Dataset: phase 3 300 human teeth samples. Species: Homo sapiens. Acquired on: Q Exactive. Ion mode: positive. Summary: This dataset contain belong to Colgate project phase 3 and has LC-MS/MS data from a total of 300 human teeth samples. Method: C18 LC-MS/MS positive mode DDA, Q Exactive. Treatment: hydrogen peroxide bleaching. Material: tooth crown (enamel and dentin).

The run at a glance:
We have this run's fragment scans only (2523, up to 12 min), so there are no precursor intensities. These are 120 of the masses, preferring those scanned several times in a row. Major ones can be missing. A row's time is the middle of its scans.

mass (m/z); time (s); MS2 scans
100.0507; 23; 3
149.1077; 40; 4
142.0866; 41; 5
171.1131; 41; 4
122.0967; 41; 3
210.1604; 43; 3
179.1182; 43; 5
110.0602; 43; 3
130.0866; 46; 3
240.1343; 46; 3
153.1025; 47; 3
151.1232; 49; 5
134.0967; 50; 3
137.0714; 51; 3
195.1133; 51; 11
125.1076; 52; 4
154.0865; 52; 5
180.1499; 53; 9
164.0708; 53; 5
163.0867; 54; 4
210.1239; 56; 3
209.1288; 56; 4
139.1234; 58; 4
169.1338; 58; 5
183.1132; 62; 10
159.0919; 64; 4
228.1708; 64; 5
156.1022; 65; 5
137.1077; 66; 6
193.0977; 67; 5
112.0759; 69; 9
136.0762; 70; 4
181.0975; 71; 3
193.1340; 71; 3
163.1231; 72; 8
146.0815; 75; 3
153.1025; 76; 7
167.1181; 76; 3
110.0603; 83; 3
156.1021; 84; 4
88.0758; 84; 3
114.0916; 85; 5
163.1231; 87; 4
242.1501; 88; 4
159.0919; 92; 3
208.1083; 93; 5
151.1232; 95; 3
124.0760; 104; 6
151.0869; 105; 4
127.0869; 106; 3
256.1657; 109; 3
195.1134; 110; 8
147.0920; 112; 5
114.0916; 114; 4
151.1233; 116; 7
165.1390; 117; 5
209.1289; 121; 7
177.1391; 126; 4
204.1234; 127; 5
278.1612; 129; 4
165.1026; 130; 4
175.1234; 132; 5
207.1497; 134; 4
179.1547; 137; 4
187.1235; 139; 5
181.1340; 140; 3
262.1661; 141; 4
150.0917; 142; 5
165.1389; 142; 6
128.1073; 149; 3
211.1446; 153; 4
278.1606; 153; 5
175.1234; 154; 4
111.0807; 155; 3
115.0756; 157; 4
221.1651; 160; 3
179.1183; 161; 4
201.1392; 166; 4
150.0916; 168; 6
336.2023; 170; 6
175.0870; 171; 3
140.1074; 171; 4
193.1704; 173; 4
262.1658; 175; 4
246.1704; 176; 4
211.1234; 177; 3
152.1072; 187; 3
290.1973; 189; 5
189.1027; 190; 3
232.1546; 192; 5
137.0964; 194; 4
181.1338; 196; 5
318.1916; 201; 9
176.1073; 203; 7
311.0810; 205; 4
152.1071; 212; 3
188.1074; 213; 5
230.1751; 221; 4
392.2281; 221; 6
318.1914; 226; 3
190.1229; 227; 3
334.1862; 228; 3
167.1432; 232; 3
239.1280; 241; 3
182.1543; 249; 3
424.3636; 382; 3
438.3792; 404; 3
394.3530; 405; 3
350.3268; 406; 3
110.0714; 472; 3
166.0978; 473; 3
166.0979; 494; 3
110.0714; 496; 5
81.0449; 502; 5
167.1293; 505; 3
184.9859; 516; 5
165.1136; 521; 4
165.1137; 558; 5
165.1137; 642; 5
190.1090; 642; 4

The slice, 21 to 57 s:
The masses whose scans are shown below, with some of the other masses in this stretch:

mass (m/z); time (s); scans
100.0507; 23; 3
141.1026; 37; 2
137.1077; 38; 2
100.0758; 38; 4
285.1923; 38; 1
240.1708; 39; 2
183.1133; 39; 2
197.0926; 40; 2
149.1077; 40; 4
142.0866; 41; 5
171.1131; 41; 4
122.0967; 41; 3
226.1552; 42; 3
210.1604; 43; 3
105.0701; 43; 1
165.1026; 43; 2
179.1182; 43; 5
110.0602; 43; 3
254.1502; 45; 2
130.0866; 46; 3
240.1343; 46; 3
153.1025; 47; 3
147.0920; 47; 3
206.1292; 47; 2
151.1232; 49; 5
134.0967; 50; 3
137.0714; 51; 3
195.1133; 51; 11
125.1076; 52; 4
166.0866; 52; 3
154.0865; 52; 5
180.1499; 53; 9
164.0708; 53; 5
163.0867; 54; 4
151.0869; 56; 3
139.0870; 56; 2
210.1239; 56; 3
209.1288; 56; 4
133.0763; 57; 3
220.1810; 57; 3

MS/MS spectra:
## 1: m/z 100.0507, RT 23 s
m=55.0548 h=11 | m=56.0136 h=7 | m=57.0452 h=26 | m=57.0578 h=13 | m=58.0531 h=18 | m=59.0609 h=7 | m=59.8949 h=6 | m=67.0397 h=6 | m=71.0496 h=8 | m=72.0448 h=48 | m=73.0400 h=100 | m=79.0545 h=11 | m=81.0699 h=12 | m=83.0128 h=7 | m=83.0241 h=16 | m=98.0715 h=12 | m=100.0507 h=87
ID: C3H6N3O+; most likely C3H5N3O as [M+H]+. No structure assigned.
Peak assignments:
100.0507 = C3H6N3O+ precursor
83.0241 = C3H3N2O+ (NH3 lost)
73.0400 = C2H5N2O+ (HCN lost)
57.0452 = C2H5N2+ (HNCO lost)
56.0136 = C2H2NO+ (CH4N2 lost)

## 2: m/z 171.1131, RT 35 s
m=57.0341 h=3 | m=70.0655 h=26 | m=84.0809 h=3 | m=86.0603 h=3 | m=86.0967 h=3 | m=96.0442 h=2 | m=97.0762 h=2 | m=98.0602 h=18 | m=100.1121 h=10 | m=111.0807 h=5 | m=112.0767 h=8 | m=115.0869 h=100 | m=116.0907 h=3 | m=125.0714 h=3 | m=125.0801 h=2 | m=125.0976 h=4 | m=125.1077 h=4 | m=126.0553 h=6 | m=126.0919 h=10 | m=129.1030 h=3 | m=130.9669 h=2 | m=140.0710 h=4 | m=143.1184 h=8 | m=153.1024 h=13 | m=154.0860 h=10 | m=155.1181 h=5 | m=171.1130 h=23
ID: Ion formula C8H15N2O2+; adduct and structure open.
Peak assignments:
171.1130 = C8H15N2O2+ precursor
154.0860 = C8H12NO2+ (NH3 lost)
153.1024 = C8H13N2O+ (H2O lost)
143.1184 = C7H15N2O+ (CO lost)
126.0919 = C7H12NO+ (CH3NO lost)
126.0553 = C6H8NO2+ (C2H7N lost)
115.0869 = C5H11N2O+ (C3H4O lost)
112.0767 = C6H10NO+ (C2H5NO lost)
111.0807 = C7H11O+ (CH4N2O lost)
100.1121 = C6H14N+ (C2HNO2 lost)
98.0602 = C5H8NO+ (C3H7NO lost)
70.0655 = C4H8N+

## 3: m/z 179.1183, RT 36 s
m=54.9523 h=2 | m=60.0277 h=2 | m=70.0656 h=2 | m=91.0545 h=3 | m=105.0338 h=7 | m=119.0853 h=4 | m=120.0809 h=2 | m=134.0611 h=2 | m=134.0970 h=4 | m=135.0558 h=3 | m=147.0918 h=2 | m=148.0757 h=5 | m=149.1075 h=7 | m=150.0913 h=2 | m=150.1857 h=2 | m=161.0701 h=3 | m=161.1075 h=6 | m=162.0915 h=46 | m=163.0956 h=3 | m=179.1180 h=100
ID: Ion formula C10H15N2O+; adduct and structure open.
Peak assignments:
179.1180 = C10H15N2O+ precursor
162.0915 = C10H12NO+ (NH3 lost)
161.1075 = C10H13N2+ (H2O lost)
150.0913 = C9H12NO+ (CH3N lost)
149.1075 = C9H13N2+ (CH2O lost)
148.0757 = C9H10NO+ (CH5N lost)
135.0558 = C7H7N2O+ (C3H8 lost)
134.0970 = C9H12N+ (CH3NO lost)
134.0611 = C8H8NO+ (C2H7N lost)
120.0809 = C8H10N+ (C2H5NO lost)
119.0853 = C9H11+ (CH4N2O lost)
105.0338 = C7H5O+ (C3H10N2 lost)
91.0545 = C7H7+ (C3H8N2O lost)
70.0656 = C4H8N+

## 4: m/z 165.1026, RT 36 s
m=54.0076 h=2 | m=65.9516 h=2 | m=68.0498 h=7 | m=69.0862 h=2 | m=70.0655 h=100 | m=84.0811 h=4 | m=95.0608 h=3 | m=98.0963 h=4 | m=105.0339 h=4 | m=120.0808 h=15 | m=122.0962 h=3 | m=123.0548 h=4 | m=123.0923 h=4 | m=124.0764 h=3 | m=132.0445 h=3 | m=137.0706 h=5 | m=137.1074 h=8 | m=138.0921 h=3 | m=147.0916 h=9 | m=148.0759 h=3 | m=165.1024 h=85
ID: Ion formula C9H13N2O+; adduct and structure open.
Peak assignments:
165.1024 = C9H13N2O+ precursor
147.0916 = C9H11N2+ (H2O lost)
137.1074 = C8H13N2+ (CO lost)
137.0706 = C7H9N2O+ (C2H4 lost)
123.0923 = C7H11N2+ (C2H2O lost)
120.0808 = C8H10N+ (CH3NO lost)
105.0339 = C7H5O+ (C2H8N2 lost)
70.0655 = C4H8N+ (C5H5NO lost)
68.0498 = C4H6N+ (C5H7NO lost)

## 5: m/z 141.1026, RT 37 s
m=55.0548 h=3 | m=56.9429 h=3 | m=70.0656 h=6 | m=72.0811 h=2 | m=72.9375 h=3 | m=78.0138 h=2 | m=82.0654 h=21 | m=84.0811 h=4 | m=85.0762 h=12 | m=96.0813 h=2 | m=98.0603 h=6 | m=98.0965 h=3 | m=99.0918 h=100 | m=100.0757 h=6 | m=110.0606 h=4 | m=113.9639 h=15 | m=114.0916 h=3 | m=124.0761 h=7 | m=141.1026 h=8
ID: Ion formula C7H13N2O+; adduct and structure open.
Peak assignments:
141.1026 = C7H13N2O+ precursor
124.0761 = C7H10NO+ (NH3 lost)
100.0757 = C5H10NO+ (C2H3N lost)
99.0918 = C5H11N2+ (C2H2O lost)
98.0603 = C5H8NO+ (C2H5N lost)
85.0762 = C4H9N2+ (C3H4O lost)
84.0811 = C5H10N+ (C2H3NO lost)
82.0654 = C5H8N+ (C2H5NO lost)
70.0656 = C4H8N+ (C3H5NO lost)

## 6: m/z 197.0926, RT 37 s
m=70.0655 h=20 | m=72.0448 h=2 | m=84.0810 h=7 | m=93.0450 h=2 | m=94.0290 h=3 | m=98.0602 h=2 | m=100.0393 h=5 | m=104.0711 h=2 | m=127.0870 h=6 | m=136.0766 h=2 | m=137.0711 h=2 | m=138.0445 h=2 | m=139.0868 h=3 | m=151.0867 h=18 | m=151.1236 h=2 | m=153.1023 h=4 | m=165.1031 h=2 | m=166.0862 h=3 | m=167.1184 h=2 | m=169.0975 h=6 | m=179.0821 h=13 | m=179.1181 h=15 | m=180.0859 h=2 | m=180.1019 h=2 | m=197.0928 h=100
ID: Ion formula C9H13N2O3+; adduct and structure open.
Peak assignments:
197.0928 = C9H13N2O3+ precursor
179.0821 = C9H11N2O2+ (H2O lost)
169.0975 = C8H13N2O2+ (CO lost)
153.1023 = C8H13N2O+ (CO2 lost)
151.0867 = C8H11N2O+ (CH2O2 lost)
139.0868 = C7H11N2O+ (C2H2O2 lost)
137.0711 = C7H9N2O+ (C2H4O2 lost)
136.0766 = C8H10NO+ (CH3NO2 lost)
127.0870 = C6H11N2O+ (C3H2O2 lost)
104.0711 = C4H10NO2+ (C5H3NO lost)
100.0393 = C4H6NO2+ (C5H7NO lost)
98.0602 = C5H8NO+ (C4H5NO2 lost)
94.0290 = C5H4NO+
93.0450 = C5H5N2+
84.0810 = C5H10N+
72.0448 = C3H6NO+
70.0655 = C4H8N+

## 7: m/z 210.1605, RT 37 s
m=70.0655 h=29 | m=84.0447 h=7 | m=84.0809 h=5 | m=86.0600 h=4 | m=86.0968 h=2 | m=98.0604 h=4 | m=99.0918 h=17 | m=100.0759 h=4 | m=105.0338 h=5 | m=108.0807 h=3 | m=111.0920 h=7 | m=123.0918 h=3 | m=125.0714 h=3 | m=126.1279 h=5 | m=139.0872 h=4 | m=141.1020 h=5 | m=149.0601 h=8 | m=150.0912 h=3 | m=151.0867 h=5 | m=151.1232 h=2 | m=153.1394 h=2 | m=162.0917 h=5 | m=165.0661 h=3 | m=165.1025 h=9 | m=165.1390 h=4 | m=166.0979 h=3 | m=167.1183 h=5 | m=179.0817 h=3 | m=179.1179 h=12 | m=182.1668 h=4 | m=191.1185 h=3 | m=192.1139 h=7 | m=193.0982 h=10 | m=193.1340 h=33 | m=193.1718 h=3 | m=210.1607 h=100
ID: Ion formula C11H20N3O+; adduct and structure open.
Peak assignments:
210.1607 = C11H20N3O+ precursor
193.1340 = C11H17N2O+ (NH3 lost)
179.1179 = C10H15N2O+ (CH5N lost)
167.1183 = C9H15N2O+ (C2H5N lost)
166.0979 = C8H12N3O+ (C3H8 lost)
165.1390 = C10H17N2+ (CH3NO lost)
165.1025 = C9H13N2O+ (C2H7N lost)
153.1394 = C9H17N2+ (C2H3NO lost)
151.1232 = C9H15N2+ (C2H5NO lost)
151.0867 = C8H11N2O+ (C3H9N lost)
150.0912 = C9H12NO+ (C2H8N2 lost)
141.1020 = C7H13N2O+ (C4H7N lost)
139.0872 = C7H11N2O+ (C4H9N lost)
126.1279 = C8H16N+ (C3H4N2O lost)
125.0714 = C6H9N2O+ (C5H11N lost)
123.0918 = C7H11N2+ (C4H9NO lost)
111.0920 = C6H11N2+ (C5H9NO lost)
108.0807 = C7H10N+
105.0338 = C7H5O+
100.0759 = C5H10NO+
99.0918 = C5H11N2+
98.0604 = C5H8NO+
86.0968 = C5H12N+
86.0600 = C4H8NO+
84.0809 = C5H10N+
84.0447 = C4H6NO+
70.0655 = C4H8N+

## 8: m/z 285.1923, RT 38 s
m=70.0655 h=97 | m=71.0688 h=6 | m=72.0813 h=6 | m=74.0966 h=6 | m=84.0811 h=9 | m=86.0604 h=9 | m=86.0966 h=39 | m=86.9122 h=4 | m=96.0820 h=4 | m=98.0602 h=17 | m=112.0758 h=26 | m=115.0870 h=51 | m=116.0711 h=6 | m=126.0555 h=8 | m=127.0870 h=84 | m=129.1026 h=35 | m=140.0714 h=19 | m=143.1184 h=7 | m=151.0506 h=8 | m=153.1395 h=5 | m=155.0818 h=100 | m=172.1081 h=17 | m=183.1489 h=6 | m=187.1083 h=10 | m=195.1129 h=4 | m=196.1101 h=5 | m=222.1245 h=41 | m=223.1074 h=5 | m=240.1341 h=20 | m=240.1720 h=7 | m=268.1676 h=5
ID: C13H25N4O3+; most likely C13H24N4O3 as [M+H]+. No structure assigned.
Peak assignments:
240.1720 = C12H22N3O2+ (CH3NO lost)
240.1341 = C11H18N3O3+ (C2H7N lost)
222.1245 = C11H16N3O2+
195.1129 = C10H15N2O2+ (C3H10N2O lost)
187.1083 = C8H15N2O3+ (C5H10N2 lost)
183.1489 = C10H19N2O+
172.1081 = C7H14N3O2+
155.0818 = C7H11N2O2+
153.1395 = C9H17N2+
151.0506 = C7H7N2O2+
143.1184 = C7H15N2O+
140.0714 = C7H10NO2+
129.1026 = C6H13N2O+
127.0870 = C6H11N2O+
126.0555 = C6H8NO2+
116.0711 = C5H10NO2+
115.0870 = C5H11N2O+
112.0758 = C6H10NO+
98.0602 = C5H8NO+
86.0966 = C5H12N+
86.0604 = C4H8NO+
84.0811 = C5H10N+
74.0966 = C4H12N+
72.0813 = C4H10N+
70.0655 = C4H8N+

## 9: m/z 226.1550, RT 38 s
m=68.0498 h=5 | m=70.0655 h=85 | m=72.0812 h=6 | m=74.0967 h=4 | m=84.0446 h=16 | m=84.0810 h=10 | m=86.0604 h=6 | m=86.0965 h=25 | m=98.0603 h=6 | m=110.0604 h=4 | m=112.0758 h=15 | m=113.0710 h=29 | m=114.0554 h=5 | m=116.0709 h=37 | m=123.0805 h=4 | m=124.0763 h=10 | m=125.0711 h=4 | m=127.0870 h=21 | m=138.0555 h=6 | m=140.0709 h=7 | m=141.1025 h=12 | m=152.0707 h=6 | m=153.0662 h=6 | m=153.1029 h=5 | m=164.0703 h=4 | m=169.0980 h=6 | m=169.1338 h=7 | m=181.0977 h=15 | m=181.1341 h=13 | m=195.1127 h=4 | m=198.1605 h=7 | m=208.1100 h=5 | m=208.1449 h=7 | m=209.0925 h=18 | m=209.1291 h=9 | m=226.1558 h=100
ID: Ion formula C11H20N3O2+; adduct and structure open.
Peak assignments:
226.1558 = C11H20N3O2+ precursor
209.1291 = C11H17N2O2+ (NH3 lost)
208.1449 = C11H18N3O+ (H2O lost)
198.1605 = C10H20N3O+ (CO lost)
195.1127 = C10H15N2O2+ (CH5N lost)
181.1341 = C10H17N2O+ (CH3NO lost)
181.0977 = C9H13N2O2+ (C2H7N lost)
169.1338 = C9H17N2O+ (C2H3NO lost)
169.0980 = C8H13N2O2+ (C3H7N lost)
153.1029 = C8H13N2O+ (C3H7NO lost)
153.0662 = C7H9N2O2+ (C4H11N lost)
152.0707 = C8H10NO2+ (C3H10N2 lost)
141.1025 = C7H13N2O+ (C4H7NO lost)
140.0709 = C7H10NO2+ (C4H10N2 lost)
138.0555 = C7H8NO2+ (C4H12N2 lost)
127.0870 = C6H11N2O+ (C5H9NO lost)
125.0711 = C6H9N2O+
124.0763 = C7H10NO+
123.0805 = C8H11O+
116.0709 = C5H10NO2+
114.0554 = C5H8NO2+
113.0710 = C5H9N2O+
112.0758 = C6H10NO+
110.0604 = C6H8NO+
98.0603 = C5H8NO+
86.0965 = C5H12N+
86.0604 = C4H8NO+
84.0810 = C5H10N+
84.0446 = C4H6NO+
74.0967 = C4H12N+
72.0812 = C4H10N+
70.0655 = C4H8N+
68.0498 = C4H6N+

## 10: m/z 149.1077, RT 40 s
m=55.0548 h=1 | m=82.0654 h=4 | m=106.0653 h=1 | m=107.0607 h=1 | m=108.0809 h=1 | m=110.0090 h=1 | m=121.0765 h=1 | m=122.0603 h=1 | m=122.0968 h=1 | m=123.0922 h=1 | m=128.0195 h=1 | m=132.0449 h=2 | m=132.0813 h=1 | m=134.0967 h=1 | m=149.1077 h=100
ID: Ion formula C9H13N2+; adduct and structure open.
Peak assignments:
149.1077 = C9H13N2+ precursor
132.0813 = C9H10N+ (NH3 lost)
123.0922 = C7H11N2+ (C2H2 lost)
122.0968 = C8H12N+ (HCN lost)
121.0765 = C7H9N2+ (C2H4 lost)
108.0809 = C7H10N+ (C2H3N lost)
107.0607 = C6H7N2+ (C3H6 lost)
106.0653 = C7H8N+ (C2H5N lost)
82.0654 = C5H8N+ (C4H5N lost)
55.0548 = C4H7+ (C5H6N2 lost)

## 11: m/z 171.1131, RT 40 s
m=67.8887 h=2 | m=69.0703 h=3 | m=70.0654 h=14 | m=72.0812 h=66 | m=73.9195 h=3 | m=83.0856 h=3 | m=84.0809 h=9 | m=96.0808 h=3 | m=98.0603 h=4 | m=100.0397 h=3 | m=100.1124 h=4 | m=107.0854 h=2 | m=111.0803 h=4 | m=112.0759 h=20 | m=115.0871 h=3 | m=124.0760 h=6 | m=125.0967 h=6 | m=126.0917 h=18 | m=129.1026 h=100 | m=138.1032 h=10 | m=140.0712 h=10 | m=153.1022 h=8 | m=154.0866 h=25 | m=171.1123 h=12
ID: Ion formula C8H15N2O2+; adduct and structure open.
Peak assignments:
171.1123 = C8H15N2O2+ precursor
154.0866 = C8H12NO2+ (NH3 lost)
153.1022 = C8H13N2O+ (H2O lost)
140.0712 = C7H10NO2+ (CH5N lost)
129.1026 = C6H13N2O+ (C2H2O lost)
126.0917 = C7H12NO+ (CH3NO lost)
124.0760 = C7H10NO+ (CH5NO lost)
112.0759 = C6H10NO+ (C2H5NO lost)
100.1124 = C6H14N+ (C2HNO2 lost)
98.0603 = C5H8NO+ (C3H7NO lost)
84.0809 = C5H10N+ (C3H5NO2 lost)
72.0812 = C4H10N+ (C4H5NO2 lost)
70.0654 = C4H8N+

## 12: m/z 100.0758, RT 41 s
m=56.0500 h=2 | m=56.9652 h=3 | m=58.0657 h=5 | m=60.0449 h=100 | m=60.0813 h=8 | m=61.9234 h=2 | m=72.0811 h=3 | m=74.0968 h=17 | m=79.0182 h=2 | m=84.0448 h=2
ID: Ion formula C5H10NO+; adduct and structure open.
Peak assignments:
60.0449 = C2H6NO+ (C3H4 lost)
58.0657 = C3H8N+ (C2H2O lost)

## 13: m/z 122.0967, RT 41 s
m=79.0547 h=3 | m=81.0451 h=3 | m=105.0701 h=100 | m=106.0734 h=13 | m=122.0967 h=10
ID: Ion formula C8H12N+; adduct and structure open.
Peak assignments:
122.0967 = C8H12N+ precursor
105.0701 = C8H9+ (NH3 lost)

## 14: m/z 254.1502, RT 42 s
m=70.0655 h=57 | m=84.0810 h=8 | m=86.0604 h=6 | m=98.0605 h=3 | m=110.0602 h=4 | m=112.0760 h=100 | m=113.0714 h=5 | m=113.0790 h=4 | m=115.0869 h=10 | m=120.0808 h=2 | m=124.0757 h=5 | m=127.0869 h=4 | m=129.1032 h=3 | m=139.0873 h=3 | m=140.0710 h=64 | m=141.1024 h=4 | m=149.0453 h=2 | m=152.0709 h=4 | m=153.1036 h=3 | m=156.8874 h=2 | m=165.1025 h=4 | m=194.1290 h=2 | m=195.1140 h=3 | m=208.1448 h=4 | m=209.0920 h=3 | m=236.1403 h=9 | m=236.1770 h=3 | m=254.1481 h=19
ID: C12H20N3O3+; most likely C12H19N3O3 as [M+H]+. No structure assigned.
Peak assignments:
254.1481 = C12H20N3O3+ precursor
236.1403 = C12H18N3O2+ (H2O lost)
208.1448 = C11H18N3O+ (CH2O2 lost)
141.1024 = C7H13N2O+
140.0710 = C7H10NO2+
124.0757 = C7H10NO+
115.0869 = C5H11N2O+
113.0714 = C5H9N2O+
112.0760 = C6H10NO+
86.0604 = C4H8NO+
84.0810 = C5H10N+
70.0655 = C4H8N+
Structure candidates for C12H19N3O3 [M+H]+, most likely first:
0.49 CC(=O)N1CCCC1C(=O)N1CCCC1C(N)=O
0.03 CC=C(NC(=O)C1CCCN1C(C)=O)C(=O)NC
0.48 something else

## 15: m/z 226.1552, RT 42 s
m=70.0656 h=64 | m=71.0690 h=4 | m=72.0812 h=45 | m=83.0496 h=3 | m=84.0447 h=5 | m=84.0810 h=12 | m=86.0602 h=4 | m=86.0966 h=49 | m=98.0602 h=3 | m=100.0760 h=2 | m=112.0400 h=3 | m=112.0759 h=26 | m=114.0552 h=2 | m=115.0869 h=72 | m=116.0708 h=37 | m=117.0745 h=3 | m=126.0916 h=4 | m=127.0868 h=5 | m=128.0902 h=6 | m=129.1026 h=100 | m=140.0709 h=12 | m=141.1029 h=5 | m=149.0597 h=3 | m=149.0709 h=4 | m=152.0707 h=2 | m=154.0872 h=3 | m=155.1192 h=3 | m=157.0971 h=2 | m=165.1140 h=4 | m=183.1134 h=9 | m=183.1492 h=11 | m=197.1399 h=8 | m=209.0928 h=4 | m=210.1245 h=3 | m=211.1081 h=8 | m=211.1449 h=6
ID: Ion formula C11H20N3O2+; adduct and structure open.
Peak assignments:
183.1492 = C10H19N2O+ (HNCO lost)
183.1134 = C9H15N2O2+ (C2H5N lost)
141.1029 = C7H13N2O+ (C4H7NO lost)
140.0709 = C7H10NO2+ (C4H10N2 lost)
129.1026 = C6H13N2O+ (C5H7NO lost)
127.0868 = C6H11N2O+ (C5H9NO lost)
116.0708 = C5H10NO2+
115.0869 = C5H11N2O+
112.0759 = C6H10NO+
86.0966 = C5H12N+
84.0810 = C5H10N+
84.0447 = C4H6NO+
72.0812 = C4H10N+
70.0656 = C4H8N+

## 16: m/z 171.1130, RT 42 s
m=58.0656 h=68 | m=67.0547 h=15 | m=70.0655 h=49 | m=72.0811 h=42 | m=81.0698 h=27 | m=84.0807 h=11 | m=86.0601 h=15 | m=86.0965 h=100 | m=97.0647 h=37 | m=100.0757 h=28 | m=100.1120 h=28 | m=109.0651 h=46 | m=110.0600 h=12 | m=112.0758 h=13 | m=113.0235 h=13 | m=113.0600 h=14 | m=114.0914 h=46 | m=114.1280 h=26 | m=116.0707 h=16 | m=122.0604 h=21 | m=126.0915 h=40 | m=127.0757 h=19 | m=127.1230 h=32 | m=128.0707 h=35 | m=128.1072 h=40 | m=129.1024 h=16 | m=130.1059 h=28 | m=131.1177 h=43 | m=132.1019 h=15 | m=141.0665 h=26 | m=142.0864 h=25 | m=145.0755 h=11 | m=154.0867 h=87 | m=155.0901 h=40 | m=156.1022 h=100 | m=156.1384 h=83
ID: Ion formula C8H15N2O2+; adduct and structure open.
Peak assignments:
154.0867 = C8H12NO2+ (NH3 lost)
142.0864 = C7H12NO2+ (CH3N lost)
141.0665 = C6H9N2O2+ (C2H6 lost)
132.1019 = C6H14NO2+ (C2HN lost)
129.1024 = C6H13N2O+ (C2H2O lost)
128.1072 = C7H14NO+ (HNCO lost)
128.0707 = C6H10NO2+ (C2H5N lost)
127.1230 = C7H15N2+ (CO2 lost)
127.0757 = C7H11O2+ (CH4N2 lost)
126.0915 = C7H12NO+ (CH3NO lost)
122.0604 = C7H8NO+
116.0707 = C5H10NO2+ (C3H5N lost)
114.0914 = C6H12NO+ (C2H3NO lost)
113.0600 = C6H9O2+ (C2H6N2 lost)
112.0758 = C6H10NO+ (C2H5NO lost)
110.0600 = C6H8NO+ (C2H7NO lost)
109.0651 = C7H9O+ (CH6N2O lost)
100.1120 = C6H14N+ (C2HNO2 lost)
100.0757 = C5H10NO+ (C3H5NO lost)
97.0647 = C6H9O+ (C2H6N2O lost)
86.0965 = C5H12N+ (C3H3NO2 lost)
86.0601 = C4H8NO+ (C4H7NO lost)
84.0807 = C5H10N+ (C3H5NO2 lost)
81.0698 = C6H9+ (C2H6N2O2 lost)
72.0811 = C4H10N+ (C4H5NO2 lost)
70.0655 = C4H8N+
67.0547 = C5H7+
58.0656 = C3H8N+

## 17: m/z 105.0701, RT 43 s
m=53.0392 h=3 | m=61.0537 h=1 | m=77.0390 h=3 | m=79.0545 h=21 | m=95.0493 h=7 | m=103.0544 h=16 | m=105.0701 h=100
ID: Ion formula C8H9+; adduct and structure open.
Peak assignments:
105.0701 = C8H9+ precursor
79.0545 = C6H7+ (C2H2 lost)
77.0390 = C6H5+ (C2H4 lost)
53.0392 = C4H5+ (C4H4 lost)

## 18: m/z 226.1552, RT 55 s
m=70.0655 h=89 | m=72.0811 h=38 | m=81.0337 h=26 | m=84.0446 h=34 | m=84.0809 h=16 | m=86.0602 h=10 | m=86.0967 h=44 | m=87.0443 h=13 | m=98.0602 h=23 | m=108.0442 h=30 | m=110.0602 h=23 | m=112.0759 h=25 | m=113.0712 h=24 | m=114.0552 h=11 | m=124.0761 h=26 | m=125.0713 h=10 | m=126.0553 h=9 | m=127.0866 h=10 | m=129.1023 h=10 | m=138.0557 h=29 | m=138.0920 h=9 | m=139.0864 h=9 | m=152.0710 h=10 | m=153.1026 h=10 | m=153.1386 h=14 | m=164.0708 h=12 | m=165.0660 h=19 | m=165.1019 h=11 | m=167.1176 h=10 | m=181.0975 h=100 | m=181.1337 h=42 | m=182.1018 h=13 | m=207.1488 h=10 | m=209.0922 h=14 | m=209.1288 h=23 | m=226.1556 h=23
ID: Ion formula C11H20N3O2+; adduct and structure open.
Peak assignments:
226.1556 = C11H20N3O2+ precursor
209.1288 = C11H17N2O2+ (NH3 lost)
181.1337 = C10H17N2O+ (CH3NO lost)
181.0975 = C9H13N2O2+ (C2H7N lost)
167.1176 = C9H15N2O+ (C2H5NO lost)
165.1019 = C9H13N2O+ (C2H7NO lost)
153.1386 = C9H17N2+ (C2H3NO2 lost)
153.1026 = C8H13N2O+ (C3H7NO lost)
152.0710 = C8H10NO2+ (C3H10N2 lost)
139.0864 = C7H11N2O+ (C4H9NO lost)
138.0920 = C8H12NO+ (C3H8N2O lost)
138.0557 = C7H8NO2+ (C4H12N2 lost)
129.1023 = C6H13N2O+ (C5H7NO lost)
127.0866 = C6H11N2O+ (C5H9NO lost)
126.0553 = C6H8NO2+
125.0713 = C6H9N2O+
124.0761 = C7H10NO+
114.0552 = C5H8NO2+
113.0712 = C5H9N2O+
112.0759 = C6H10NO+
110.0602 = C6H8NO+
108.0442 = C6H6NO+
98.0602 = C5H8NO+
87.0443 = C4H7O2+
86.0967 = C5H12N+
86.0602 = C4H8NO+
84.0809 = C5H10N+
84.0446 = C4H6NO+
81.0337 = C5H5O+
72.0811 = C4H10N+
70.0655 = C4H8N+

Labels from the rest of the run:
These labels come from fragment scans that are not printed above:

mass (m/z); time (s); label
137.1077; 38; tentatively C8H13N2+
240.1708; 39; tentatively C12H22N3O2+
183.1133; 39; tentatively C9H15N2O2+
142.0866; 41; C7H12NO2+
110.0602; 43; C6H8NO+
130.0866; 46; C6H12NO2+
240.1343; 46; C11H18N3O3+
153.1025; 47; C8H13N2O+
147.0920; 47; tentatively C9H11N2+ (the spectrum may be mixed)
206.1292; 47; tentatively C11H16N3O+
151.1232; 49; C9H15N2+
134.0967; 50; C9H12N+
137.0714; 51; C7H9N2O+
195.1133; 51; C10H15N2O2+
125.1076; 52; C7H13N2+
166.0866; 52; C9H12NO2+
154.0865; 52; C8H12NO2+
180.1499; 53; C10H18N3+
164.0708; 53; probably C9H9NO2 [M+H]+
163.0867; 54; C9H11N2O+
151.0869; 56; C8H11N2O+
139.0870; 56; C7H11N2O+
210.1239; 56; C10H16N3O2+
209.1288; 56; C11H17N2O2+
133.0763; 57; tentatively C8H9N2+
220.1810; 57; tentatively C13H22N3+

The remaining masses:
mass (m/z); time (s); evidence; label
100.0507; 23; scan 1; probably C3H5N3O [M+H]+
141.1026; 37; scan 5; C7H13N2O+
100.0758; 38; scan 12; C5H10NO+
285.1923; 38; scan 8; probably C13H24N4O3 [M+H]+
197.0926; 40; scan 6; C9H13N2O3+
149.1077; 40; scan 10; C9H13N2+
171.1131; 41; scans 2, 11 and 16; C8H15N2O2+
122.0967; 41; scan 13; C8H12N+
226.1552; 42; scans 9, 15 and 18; C11H20N3O2+
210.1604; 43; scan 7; C11H20N3O+
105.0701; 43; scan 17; C8H9+
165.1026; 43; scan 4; C9H13N2O+
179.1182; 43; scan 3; C10H15N2O+
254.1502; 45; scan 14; probably C12H19N3O3 [M+H]+